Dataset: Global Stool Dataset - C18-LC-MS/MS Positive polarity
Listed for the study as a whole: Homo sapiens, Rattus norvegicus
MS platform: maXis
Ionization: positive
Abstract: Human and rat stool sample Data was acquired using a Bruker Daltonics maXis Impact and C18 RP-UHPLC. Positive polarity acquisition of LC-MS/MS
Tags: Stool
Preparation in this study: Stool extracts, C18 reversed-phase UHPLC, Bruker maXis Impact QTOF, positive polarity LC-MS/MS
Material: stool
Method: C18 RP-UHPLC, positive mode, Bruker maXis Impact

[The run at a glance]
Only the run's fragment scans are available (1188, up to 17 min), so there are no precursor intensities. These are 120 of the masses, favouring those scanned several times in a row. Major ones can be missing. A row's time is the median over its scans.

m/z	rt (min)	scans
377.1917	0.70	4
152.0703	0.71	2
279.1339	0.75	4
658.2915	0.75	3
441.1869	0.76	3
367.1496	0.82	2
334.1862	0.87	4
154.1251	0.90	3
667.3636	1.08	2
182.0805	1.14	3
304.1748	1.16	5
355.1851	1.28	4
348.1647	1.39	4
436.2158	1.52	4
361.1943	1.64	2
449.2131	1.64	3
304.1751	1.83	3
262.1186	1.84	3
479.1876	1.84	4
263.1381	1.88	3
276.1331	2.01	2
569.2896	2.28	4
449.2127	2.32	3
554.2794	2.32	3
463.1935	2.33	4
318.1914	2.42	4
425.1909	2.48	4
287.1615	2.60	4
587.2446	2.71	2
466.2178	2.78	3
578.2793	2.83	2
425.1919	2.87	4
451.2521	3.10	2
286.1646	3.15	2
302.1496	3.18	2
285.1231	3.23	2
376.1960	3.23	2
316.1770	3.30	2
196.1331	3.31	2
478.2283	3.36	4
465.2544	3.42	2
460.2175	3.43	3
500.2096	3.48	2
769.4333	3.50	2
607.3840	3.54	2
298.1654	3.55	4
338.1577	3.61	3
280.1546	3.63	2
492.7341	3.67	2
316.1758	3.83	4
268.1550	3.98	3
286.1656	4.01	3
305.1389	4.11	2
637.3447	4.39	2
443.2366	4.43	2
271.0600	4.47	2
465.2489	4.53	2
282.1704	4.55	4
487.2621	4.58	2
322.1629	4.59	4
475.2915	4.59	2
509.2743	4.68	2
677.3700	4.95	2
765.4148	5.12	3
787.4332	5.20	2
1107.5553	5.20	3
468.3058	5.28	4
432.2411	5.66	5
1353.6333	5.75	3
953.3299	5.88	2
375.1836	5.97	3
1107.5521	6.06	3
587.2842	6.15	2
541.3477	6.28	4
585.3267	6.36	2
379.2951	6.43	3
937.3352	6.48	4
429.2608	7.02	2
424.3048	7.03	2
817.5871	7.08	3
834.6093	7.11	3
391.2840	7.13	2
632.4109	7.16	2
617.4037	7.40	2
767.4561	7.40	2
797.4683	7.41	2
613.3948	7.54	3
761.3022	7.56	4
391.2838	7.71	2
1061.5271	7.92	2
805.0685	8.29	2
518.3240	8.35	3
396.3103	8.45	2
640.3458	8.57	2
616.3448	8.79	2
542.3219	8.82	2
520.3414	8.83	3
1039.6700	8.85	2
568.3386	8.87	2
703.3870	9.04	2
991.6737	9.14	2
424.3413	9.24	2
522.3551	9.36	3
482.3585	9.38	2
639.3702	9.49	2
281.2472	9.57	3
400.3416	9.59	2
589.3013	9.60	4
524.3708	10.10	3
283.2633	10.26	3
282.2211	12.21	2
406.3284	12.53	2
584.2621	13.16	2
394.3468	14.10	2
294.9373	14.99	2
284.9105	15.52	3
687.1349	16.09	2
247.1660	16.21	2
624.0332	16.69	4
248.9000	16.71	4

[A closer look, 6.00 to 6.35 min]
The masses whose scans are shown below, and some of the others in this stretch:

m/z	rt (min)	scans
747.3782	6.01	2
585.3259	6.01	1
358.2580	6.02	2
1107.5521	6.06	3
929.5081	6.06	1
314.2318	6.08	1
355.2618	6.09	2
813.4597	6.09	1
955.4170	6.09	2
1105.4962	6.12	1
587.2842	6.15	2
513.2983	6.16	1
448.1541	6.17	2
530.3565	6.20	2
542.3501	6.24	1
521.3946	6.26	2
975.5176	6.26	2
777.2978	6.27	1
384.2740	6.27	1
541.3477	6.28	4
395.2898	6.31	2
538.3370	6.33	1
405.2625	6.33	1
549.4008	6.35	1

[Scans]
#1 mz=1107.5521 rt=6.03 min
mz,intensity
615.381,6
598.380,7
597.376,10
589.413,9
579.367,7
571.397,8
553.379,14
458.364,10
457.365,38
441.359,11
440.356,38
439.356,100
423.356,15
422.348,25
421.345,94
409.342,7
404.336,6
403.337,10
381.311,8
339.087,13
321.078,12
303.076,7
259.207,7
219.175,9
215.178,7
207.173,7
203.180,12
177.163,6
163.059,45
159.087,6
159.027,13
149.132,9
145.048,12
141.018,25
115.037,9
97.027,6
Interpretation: [M+H]+ of C53H86O24; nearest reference OCC1(C)C(OC2OC(C(=O)O)C(O)C(O)C2OC2OC(CO)C(O)C(O)C2O)CCC2(C)C1CCC1(C)C2CC=C2C3CC(C)(C)C(O)C(OC4OCC(O)C(OC5OC(CO)C(O)C(O)C5O)C4O)C3(C)CCC21C, or a close isomer. Class: Lipids and lipid-like molecules / Prenol lipids.
Fragment ions:
141.018: C6H5O4+
145.048: C6H9O4+
149.132: C11H17+
177.163: C13H21+
203.180: C15H23+
421.345: C30H45O+
439.356: C30H47O2+
457.365: C30H49O3+

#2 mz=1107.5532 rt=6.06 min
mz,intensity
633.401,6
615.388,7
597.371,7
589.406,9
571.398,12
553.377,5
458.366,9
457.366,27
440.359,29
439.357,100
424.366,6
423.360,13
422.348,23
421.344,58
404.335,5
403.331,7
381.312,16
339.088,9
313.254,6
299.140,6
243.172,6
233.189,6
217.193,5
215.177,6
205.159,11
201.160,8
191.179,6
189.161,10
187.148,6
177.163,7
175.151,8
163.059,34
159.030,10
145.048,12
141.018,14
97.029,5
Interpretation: [M+H]+ of C53H86O24; a weak lead is CC1(C)CC2C3=CCC4C5(C)CCC(OC6OC(C(=O)O)C(O)C(O)C6OC6OC(CO)C(O)C(O)C6O)C(C)(CO)C5CCC4(C)C3(C)CCC2(C)C(OC2OCC(O)C(O)C2OC2OC(CO)C(O)C(O)C2O)C1O or something close to it.
Fragment ions:
97.029: C5H5O2+
141.018: C6H5O4+
163.059: C6H11O5+
177.163: C13H21+
187.148: C14H19+
191.179: C14H23+
205.159: C14H21O+
233.189: C16H25O+
243.172: C17H23O+
381.312: C27H41O+
421.344: C30H45O+
423.360: C30H47O+
439.357: C30H47O2+
457.366: C30H49O3+
615.388: C36H55O8+

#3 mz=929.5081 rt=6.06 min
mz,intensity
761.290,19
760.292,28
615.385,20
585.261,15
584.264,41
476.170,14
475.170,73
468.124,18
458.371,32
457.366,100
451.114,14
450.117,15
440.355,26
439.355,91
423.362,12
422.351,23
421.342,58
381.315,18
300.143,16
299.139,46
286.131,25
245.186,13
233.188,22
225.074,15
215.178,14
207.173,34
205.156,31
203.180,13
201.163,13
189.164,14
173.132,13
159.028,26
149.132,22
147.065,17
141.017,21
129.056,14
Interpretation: C47H77O18+; most likely C47H76O18 as [M+H]+. No structure assigned. Class: Prenol lipids.
Ranked candidates for C47H76O18 [M+H]+:
CC1OC(OC2C(OC3C(OC4CCC5(C)C(CCC6(C)C5CC=C5C7CC(C)(CO)CC(O)C7(C)CCC56C)C4(C)CO)OC(C(=O)O)C(O)C3O)OCC(O)C2O)C(O)C(O)C1O, p=28%
CC1OC(OC2C(OC3C(OC4CCC5(C)C(CCC6(C)C5CC=C5C7CC(C)(C)C(O)C(O)C7(C)CCC56C)C4(C)CO)OC(C(=O)O)C(O)C3O)OCC(O)C2O)C(O)C(O)C1O, p=3%
not listed, p=69%
Fragment ions:
141.017: C6H5O4+
147.065: C6H11O4+
149.132: C11H17+
159.028: C6H7O5+
173.132: C13H17+
189.164: C14H21+
201.163: C15H21+
215.178: C16H23+
233.188: C16H25O+
381.315: C27H41O+
422.351: C30H46O+•
423.362: C30H47O+
439.355: C30H47O2+
457.366: C30H49O3+
468.124: C21H24O12+•
475.170: C35H23O2+
584.264: C25H44O15+•
585.261: C21H45O18+
615.385: C36H55O8+

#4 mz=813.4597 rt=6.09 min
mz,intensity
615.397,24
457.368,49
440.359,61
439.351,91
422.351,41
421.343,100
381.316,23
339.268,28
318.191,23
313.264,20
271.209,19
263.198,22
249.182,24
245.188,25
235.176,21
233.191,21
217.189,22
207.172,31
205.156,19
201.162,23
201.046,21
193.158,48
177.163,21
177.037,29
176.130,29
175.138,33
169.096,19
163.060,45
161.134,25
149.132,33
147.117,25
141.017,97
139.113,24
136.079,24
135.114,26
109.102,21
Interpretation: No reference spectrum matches. No confident formula. Fragments with one fitting formula: 149.132 C11H17+, 147.117 C11H15+.

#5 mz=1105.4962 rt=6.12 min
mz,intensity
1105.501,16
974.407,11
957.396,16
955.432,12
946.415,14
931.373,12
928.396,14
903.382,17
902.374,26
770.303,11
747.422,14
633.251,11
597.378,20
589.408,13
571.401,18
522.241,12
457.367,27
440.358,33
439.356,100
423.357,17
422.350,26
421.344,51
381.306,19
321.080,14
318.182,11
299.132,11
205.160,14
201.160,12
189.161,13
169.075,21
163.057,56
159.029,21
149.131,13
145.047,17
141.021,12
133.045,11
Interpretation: Ion formula probably C57H78NaO20+. This ion alone may not settle the call.
Fragment ions:
145.047: C4H10NaO4+
159.029: C6H7O5+
299.132: C11H23O9+
318.182: C19H26O4+•
422.350: C28H47NaO+•
423.357: C28H48NaO+
439.356: C30H47O2+
457.367: C30H49O3+
903.382: C49H59O16+
931.373: C48H60NaO17+
1105.501: C57H78NaO20+ (precursor)

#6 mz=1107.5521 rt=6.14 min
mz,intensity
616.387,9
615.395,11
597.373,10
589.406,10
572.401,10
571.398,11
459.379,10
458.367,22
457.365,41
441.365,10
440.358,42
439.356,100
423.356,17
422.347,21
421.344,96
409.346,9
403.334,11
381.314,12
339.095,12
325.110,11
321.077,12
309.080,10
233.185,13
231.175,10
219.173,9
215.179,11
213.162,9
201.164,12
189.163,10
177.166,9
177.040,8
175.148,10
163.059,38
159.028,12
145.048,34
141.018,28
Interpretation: [M+H]+ of C53H86O24; a weak lead is CC1(C)CC2C3=CCC4C5(C)CCC(OC6OC(C(=O)O)C(O)C(O)C6OC6OC(CO)C(O)C(O)C6O)C(C)(CO)C5CCC4(C)C3(C)CCC2(C)C(OC2OCC(O)C(O)C2OC2OC(CO)C(O)C(O)C2O)C1O or something close to it.
Fragment ions:
141.018: C6H5O4+
159.028: C6H7O5+
163.059: C6H11O5+
175.148: C13H19+
177.040: C6H9O6+
189.163: C14H21+
201.164: C15H21+
213.162: C16H21+
215.179: C16H23+
219.173: C15H23O+
231.175: C16H23O+
309.080: C11H17O10+
381.314: C27H41O+
403.334: C30H43+
409.346: C29H45O+
421.344: C30H45O+
439.356: C30H47O2+
457.365: C30H49O3+
615.395: C29H59O13+

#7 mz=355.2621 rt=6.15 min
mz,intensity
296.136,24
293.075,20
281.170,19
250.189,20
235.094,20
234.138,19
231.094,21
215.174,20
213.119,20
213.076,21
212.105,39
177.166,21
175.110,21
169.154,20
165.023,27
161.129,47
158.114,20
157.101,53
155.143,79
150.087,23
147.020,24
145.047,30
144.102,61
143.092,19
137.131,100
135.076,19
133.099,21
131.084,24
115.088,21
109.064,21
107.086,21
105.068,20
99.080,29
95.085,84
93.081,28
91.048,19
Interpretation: Ion formula probably C24H35O2+. Some main peaks are unassigned, so the spectrum may be mixed.

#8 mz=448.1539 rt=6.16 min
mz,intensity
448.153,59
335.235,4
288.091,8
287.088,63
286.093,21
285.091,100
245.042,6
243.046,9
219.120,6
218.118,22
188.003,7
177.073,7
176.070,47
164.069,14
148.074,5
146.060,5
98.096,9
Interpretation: Likely Aripiprazole, O=C1CCc2ccc(OCCCCN3CCN(c4cccc(Cl)c4Cl)CC3)cc2N1 (C23H27Cl2N3O2, [M+H]+). Class: Diazinanes.
Ranked candidates for C23H27Cl2N3O2 [M+H]+:
Aripiprazole, O=C1CCc2ccc(OCCCCN3CCN(c4cccc(Cl)c4Cl)CC3)cc2N1, p=86%
not listed, p=14%
Fragment ions:
98.096: C6H12N+
146.060: C9H8NO+
164.069: C9H10NO2+
176.070: C10H10NO2+
188.003: C8H8Cl2N+
218.118: C13H16NO2+
285.091: C14H19Cl2N2+
448.153: C23H28Cl2N3O2+ (precursor)

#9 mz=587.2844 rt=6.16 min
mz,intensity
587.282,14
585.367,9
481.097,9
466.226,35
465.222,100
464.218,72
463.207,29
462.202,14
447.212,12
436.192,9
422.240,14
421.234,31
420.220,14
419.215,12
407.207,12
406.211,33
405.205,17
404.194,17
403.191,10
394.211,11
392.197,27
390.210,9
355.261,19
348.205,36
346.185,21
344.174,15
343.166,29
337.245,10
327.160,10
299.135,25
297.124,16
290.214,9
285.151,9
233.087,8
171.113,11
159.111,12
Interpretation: C33H39N4O6+; most likely C33H38N4O6 as [M+H]+. No structure assigned. Class: Tetrapyrroles and derivatives.
Ranked candidates for C33H38N4O6 [M+H]+:
C=CC1=C(C)C(Cc2[nH]c(C=c3[nH]c(=CC4=NC(=O)C(C)C4=CC)c(C)c3CCC(=O)O)c(CCC(=O)O)c2C)NC1=O, p=22%
not listed, p=78%
Fragment ions:
171.113: C8H15N2O2+
233.087: C7H13N4O5+
297.124: C17H17N2O3+
299.135: C12H19N4O5+
327.160: C21H19N4+
343.166: C19H23N2O4+
344.174: C22H22N3O+
346.185: C14H26N4O6+•
348.205: C22H26N3O+
392.197: C23H26N3O3+
394.211: C23H28N3O3+
403.191: C26H27O4+
404.194: C24H26N3O3+
406.211: C24H28N3O3+
407.207: C23H27N4O3+
419.215: C22H31N2O6+
420.220: C29H28N2O+•
421.234: C22H33N2O6+
447.212: C26H29N3O4+•
462.202: C26H28N3O5+
463.207: C26H29N3O5+•
464.218: C26H30N3O5+
587.282: C33H39N4O6+ (precursor)

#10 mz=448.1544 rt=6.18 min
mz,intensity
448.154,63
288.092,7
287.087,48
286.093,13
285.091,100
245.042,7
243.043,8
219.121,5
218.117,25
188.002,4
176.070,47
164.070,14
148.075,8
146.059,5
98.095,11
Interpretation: Likely Aripiprazole, O=C1CCc2ccc(OCCCCN3CCN(c4cccc(Cl)c4Cl)CC3)cc2N1 (C23H27Cl2N3O2, [M+H]+). Class: Diazinanes.
Ranked candidates for C23H27Cl2N3O2 [M+H]+:
Aripiprazole, O=C1CCc2ccc(OCCCCN3CCN(c4cccc(Cl)c4Cl)CC3)cc2N1, p=87%
not listed, p=13%
Fragment ions:
98.095: C6H12N+
146.059: C9H8NO+
148.075: C9H10NO+
164.070: C9H10NO2+
176.070: C10H10NO2+
188.002: C8H8Cl2N+
218.117: C13H16NO2+
285.091: C14H19Cl2N2+
448.154: C23H28Cl2N3O2+ (precursor)

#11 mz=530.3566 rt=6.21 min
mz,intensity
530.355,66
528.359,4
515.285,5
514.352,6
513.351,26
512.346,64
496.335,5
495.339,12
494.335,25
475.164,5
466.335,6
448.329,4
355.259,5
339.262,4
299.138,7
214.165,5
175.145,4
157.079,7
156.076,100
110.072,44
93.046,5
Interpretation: Likely His-DCA, CC(CCC(=O)NC(Cc1cnc[nH]1)C(=O)O)C1CCC2C3CCC4CC(O)CCC4(C)C3CC(O)C12C or a close isomer (C30H47N3O5, [M+H]+). Class: Steroids and steroid derivatives.
Fragment ions:
110.072: C5H8N3+
156.076: C6H10N3O2+
299.138: C17H19N2O3+
339.262: C19H35N2O3+
355.259: C19H35N2O4+
494.335: C30H44N3O3+ (loss of 2 H2O)
512.346: C30H46N3O4+ (loss of H2O)
530.355: C30H48N3O5+ (precursor)

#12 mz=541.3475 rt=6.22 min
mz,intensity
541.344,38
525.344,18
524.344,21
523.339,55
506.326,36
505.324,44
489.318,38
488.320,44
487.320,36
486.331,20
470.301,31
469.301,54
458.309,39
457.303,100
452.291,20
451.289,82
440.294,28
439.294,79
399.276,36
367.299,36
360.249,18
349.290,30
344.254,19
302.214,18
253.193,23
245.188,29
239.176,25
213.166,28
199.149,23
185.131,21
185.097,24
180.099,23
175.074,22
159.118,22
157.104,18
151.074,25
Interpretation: Ion formula probably C28H49N2O8+. This scan alone may not settle the call.
Fragment ions:
151.074: C9H11O2+
175.074: C11H11O2+
199.149: C15H19+
239.176: C13H23N2O2+
245.188: C17H25O+
367.299: C26H39O+
399.276: C25H37NO3+•
439.294: C27H39N2O3+
451.289: C25H41NO6+•
457.303: C27H41N2O4+
469.301: C25H43NO7+•
486.331: C25H46N2O7+•
488.320: C25H46NO8+ (loss of C3H3N)
489.318: C24H45N2O8+ (loss of C4H4)
505.324: C28H45N2O6+ (loss of 2 H2O)
523.339: C28H47N2O7+ (loss of H2O)
541.344: C28H49N2O8+ (precursor)

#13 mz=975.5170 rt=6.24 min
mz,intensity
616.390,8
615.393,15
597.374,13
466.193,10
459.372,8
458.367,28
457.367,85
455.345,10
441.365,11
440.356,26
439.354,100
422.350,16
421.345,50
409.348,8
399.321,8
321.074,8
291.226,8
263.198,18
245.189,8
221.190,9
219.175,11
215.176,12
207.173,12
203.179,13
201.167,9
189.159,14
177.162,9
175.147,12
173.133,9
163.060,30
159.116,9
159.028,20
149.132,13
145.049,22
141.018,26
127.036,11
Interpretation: C48H79O20+; most likely C48H78O20 as [M+H]+. No structure assigned.
Fragment ions:
141.018: C6H5O4+
145.049: C6H9O4+
149.132: C11H17+
159.028: C6H7O5+
159.116: C12H15+
163.060: C6H11O5+
175.147: C13H19+
203.179: C15H23+
207.173: C14H23O+
219.175: C15H23O+
221.190: C15H25O+
245.189: C17H25O+
321.074: C19H13O5+
421.345: C30H45O+
439.354: C30H47O2+
457.367: C30H49O3+
597.374: C36H53O7+
615.393: C29H59O13+

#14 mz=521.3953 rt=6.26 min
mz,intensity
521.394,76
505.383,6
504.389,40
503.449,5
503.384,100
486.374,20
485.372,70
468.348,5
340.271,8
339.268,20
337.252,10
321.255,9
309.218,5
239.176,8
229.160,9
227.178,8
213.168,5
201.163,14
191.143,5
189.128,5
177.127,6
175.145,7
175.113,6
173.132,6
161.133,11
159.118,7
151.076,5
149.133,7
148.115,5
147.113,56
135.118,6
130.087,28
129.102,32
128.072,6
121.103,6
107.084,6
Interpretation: [M+H]+ of C30H52N2O5: Lys-DCA, CC(CCC(=O)NC(CCCCN)C(=O)O)C1CCC2C3CCC4CC(O)CCC4(C)C3CC(O)C12C, or an isomer much like it. Class: Steroids and steroid derivatives.
Ranked candidates for C30H52N2O5 [M+H]+:
Lys-DCA, CC(CCC(=O)NC(CCCCN)C(=O)O)C1CCC2C3CCC4CC(O)CCC4(C)C3CC(O)C12C, p=15%
CC(CCC(=O)NCCCCC(N)C(=O)O)C1CCC2C3CCC4CC(O)CCC4(C)C3CC(O)C12C, p=3%
not listed, p=82%
Fragment ions:
107.084: C8H11+
129.102: C6H13N2O+
130.087: C6H12NO2+
147.113: C6H15N2O2+
149.133: C11H17+
161.133: C12H17+
173.132: C13H17+
177.127: C12H17O+
189.128: C13H17O+
191.143: C13H19O+
201.163: C15H21+
309.218: C17H29N2O3+
468.348: C30H46NO3+ (loss of 2 H2O + NH3)
485.372: C30H49N2O3+ (loss of 2 H2O)
503.384: C30H51N2O4+ (loss of H2O)
521.394: C30H53N2O5+ (precursor)

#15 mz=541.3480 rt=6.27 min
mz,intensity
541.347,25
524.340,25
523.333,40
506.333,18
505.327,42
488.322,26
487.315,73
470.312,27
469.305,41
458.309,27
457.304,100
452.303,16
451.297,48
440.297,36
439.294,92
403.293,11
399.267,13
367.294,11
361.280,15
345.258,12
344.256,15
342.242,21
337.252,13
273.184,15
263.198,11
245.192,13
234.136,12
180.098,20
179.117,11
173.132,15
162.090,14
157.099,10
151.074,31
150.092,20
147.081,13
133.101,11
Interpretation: C28H49N2O8+; most likely C28H48N2O8 as [M+H]+. No structure assigned.
Fragment ions:
133.101: C10H13+
147.081: C10H11O+
173.132: C13H17+
179.117: C10H15N2O+
234.136: C13H18N2O2+•
273.184: C18H25O2+
345.258: C26H33+
367.294: C21H39N2O3+
399.267: C17H39N2O8+
403.293: C24H39N2O3+
439.294: C27H39N2O3+
457.304: C27H41N2O4+
469.305: C28H41N2O4+
487.315: C28H43N2O5+ (loss of 3 H2O)
488.322: C25H46NO8+ (loss of C3H3N)
505.327: C28H45N2O6+ (loss of 2 H2O)
541.347: C28H49N2O8+ (precursor)

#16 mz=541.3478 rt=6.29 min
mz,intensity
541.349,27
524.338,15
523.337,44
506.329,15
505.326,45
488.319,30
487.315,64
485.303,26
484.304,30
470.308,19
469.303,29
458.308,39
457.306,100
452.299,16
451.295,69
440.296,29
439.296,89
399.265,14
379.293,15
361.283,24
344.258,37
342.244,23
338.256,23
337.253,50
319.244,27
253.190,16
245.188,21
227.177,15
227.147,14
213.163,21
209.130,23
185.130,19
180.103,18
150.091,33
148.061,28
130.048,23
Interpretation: C28H49N2O8+; most likely C28H48N2O8 as [M+H]+. No structure assigned.
Fragment ions:
148.061: C5H10NO4+
150.091: C9H12NO+
213.163: C16H21+
253.190: C14H25N2O2+
344.258: C22H34NO2+
361.283: C22H37N2O2+
379.293: C22H39N2O3+
439.296: C27H39N2O3+
451.295: C28H39N2O3+
457.306: C27H41N2O4+
469.303: C28H41N2O4+
470.308: C25H44NO7+ (loss of C3H5NO)
484.304: C26H44O8+•
487.315: C28H43N2O5+ (loss of 3 H2O)
505.326: C28H45N2O6+ (loss of 2 H2O)
523.337: C28H47N2O7+ (loss of H2O)
541.349: C28H49N2O8+ (precursor)

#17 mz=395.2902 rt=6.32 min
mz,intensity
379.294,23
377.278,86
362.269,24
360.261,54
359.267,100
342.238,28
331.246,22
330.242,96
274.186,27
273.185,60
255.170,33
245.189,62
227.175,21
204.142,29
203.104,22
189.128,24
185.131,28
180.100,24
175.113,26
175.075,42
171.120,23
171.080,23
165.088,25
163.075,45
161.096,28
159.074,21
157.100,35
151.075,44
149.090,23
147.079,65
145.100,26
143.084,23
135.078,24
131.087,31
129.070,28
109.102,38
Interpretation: Ion formula probably C22H39N2O4+.
Fragment ions:
109.102: C8H13+
129.070: C10H9+
147.079: C10H11O+
151.075: C9H11O2+
161.096: C11H13O+
163.075: C10H11O2+
171.080: C12H11O+
175.075: C11H11O2+
180.100: C10H14NO2+
185.131: C14H17+
227.175: C12H23N2O2+
245.189: C17H25O+
255.170: C13H23N2O3+
330.242: C21H32NO2+
359.267: C22H35N2O2+ (loss of 2 H2O)
377.278: C22H37N2O3+ (loss of H2O)

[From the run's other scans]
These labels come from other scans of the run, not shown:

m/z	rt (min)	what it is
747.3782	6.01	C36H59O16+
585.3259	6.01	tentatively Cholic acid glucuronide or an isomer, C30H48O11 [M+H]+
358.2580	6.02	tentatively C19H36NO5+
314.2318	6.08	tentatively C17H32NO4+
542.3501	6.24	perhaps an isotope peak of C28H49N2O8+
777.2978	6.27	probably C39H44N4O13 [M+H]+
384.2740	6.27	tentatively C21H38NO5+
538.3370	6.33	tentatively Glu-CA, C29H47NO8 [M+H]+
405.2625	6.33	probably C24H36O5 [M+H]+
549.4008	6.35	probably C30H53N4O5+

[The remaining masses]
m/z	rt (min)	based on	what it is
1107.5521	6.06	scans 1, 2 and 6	tentatively CC1(C)CC2C3=CCC4C5(C)CCC(OC6OC(C(=O)O)C(O)C(O)C6OC6OC(CO)C(O)C(O)C6O)C(C)(CO)C5CCC4(C)C3(C)CCC2(C)C(OC2OCC(O)C(OC3OC(CO)C(O)C(O)C3O)C2O)C1O or an isomer, C53H86O24 [M+H]+
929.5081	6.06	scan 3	probably C47H76O18 [M+H]+
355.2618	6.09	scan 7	tentatively C24H35O2+ (the spectrum may be mixed)
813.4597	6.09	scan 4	unknown
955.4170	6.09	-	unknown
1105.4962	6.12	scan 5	tentatively C57H78NaO20+
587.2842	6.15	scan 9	probably C33H38N4O6 [M+H]+
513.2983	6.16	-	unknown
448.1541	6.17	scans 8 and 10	likely Aripiprazole, C23H27Cl2N3O2 [M+H]+
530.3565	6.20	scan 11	likely His-DCA or an isomer, C30H47N3O5 [M+H]+
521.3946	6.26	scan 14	Lys-DCA or an isomer, C30H52N2O5 [M+H]+
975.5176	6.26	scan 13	probably C48H78O20 [M+H]+
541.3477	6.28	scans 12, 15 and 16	probably C28H48N2O8 [M+H]+
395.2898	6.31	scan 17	tentatively C22H39N2O4+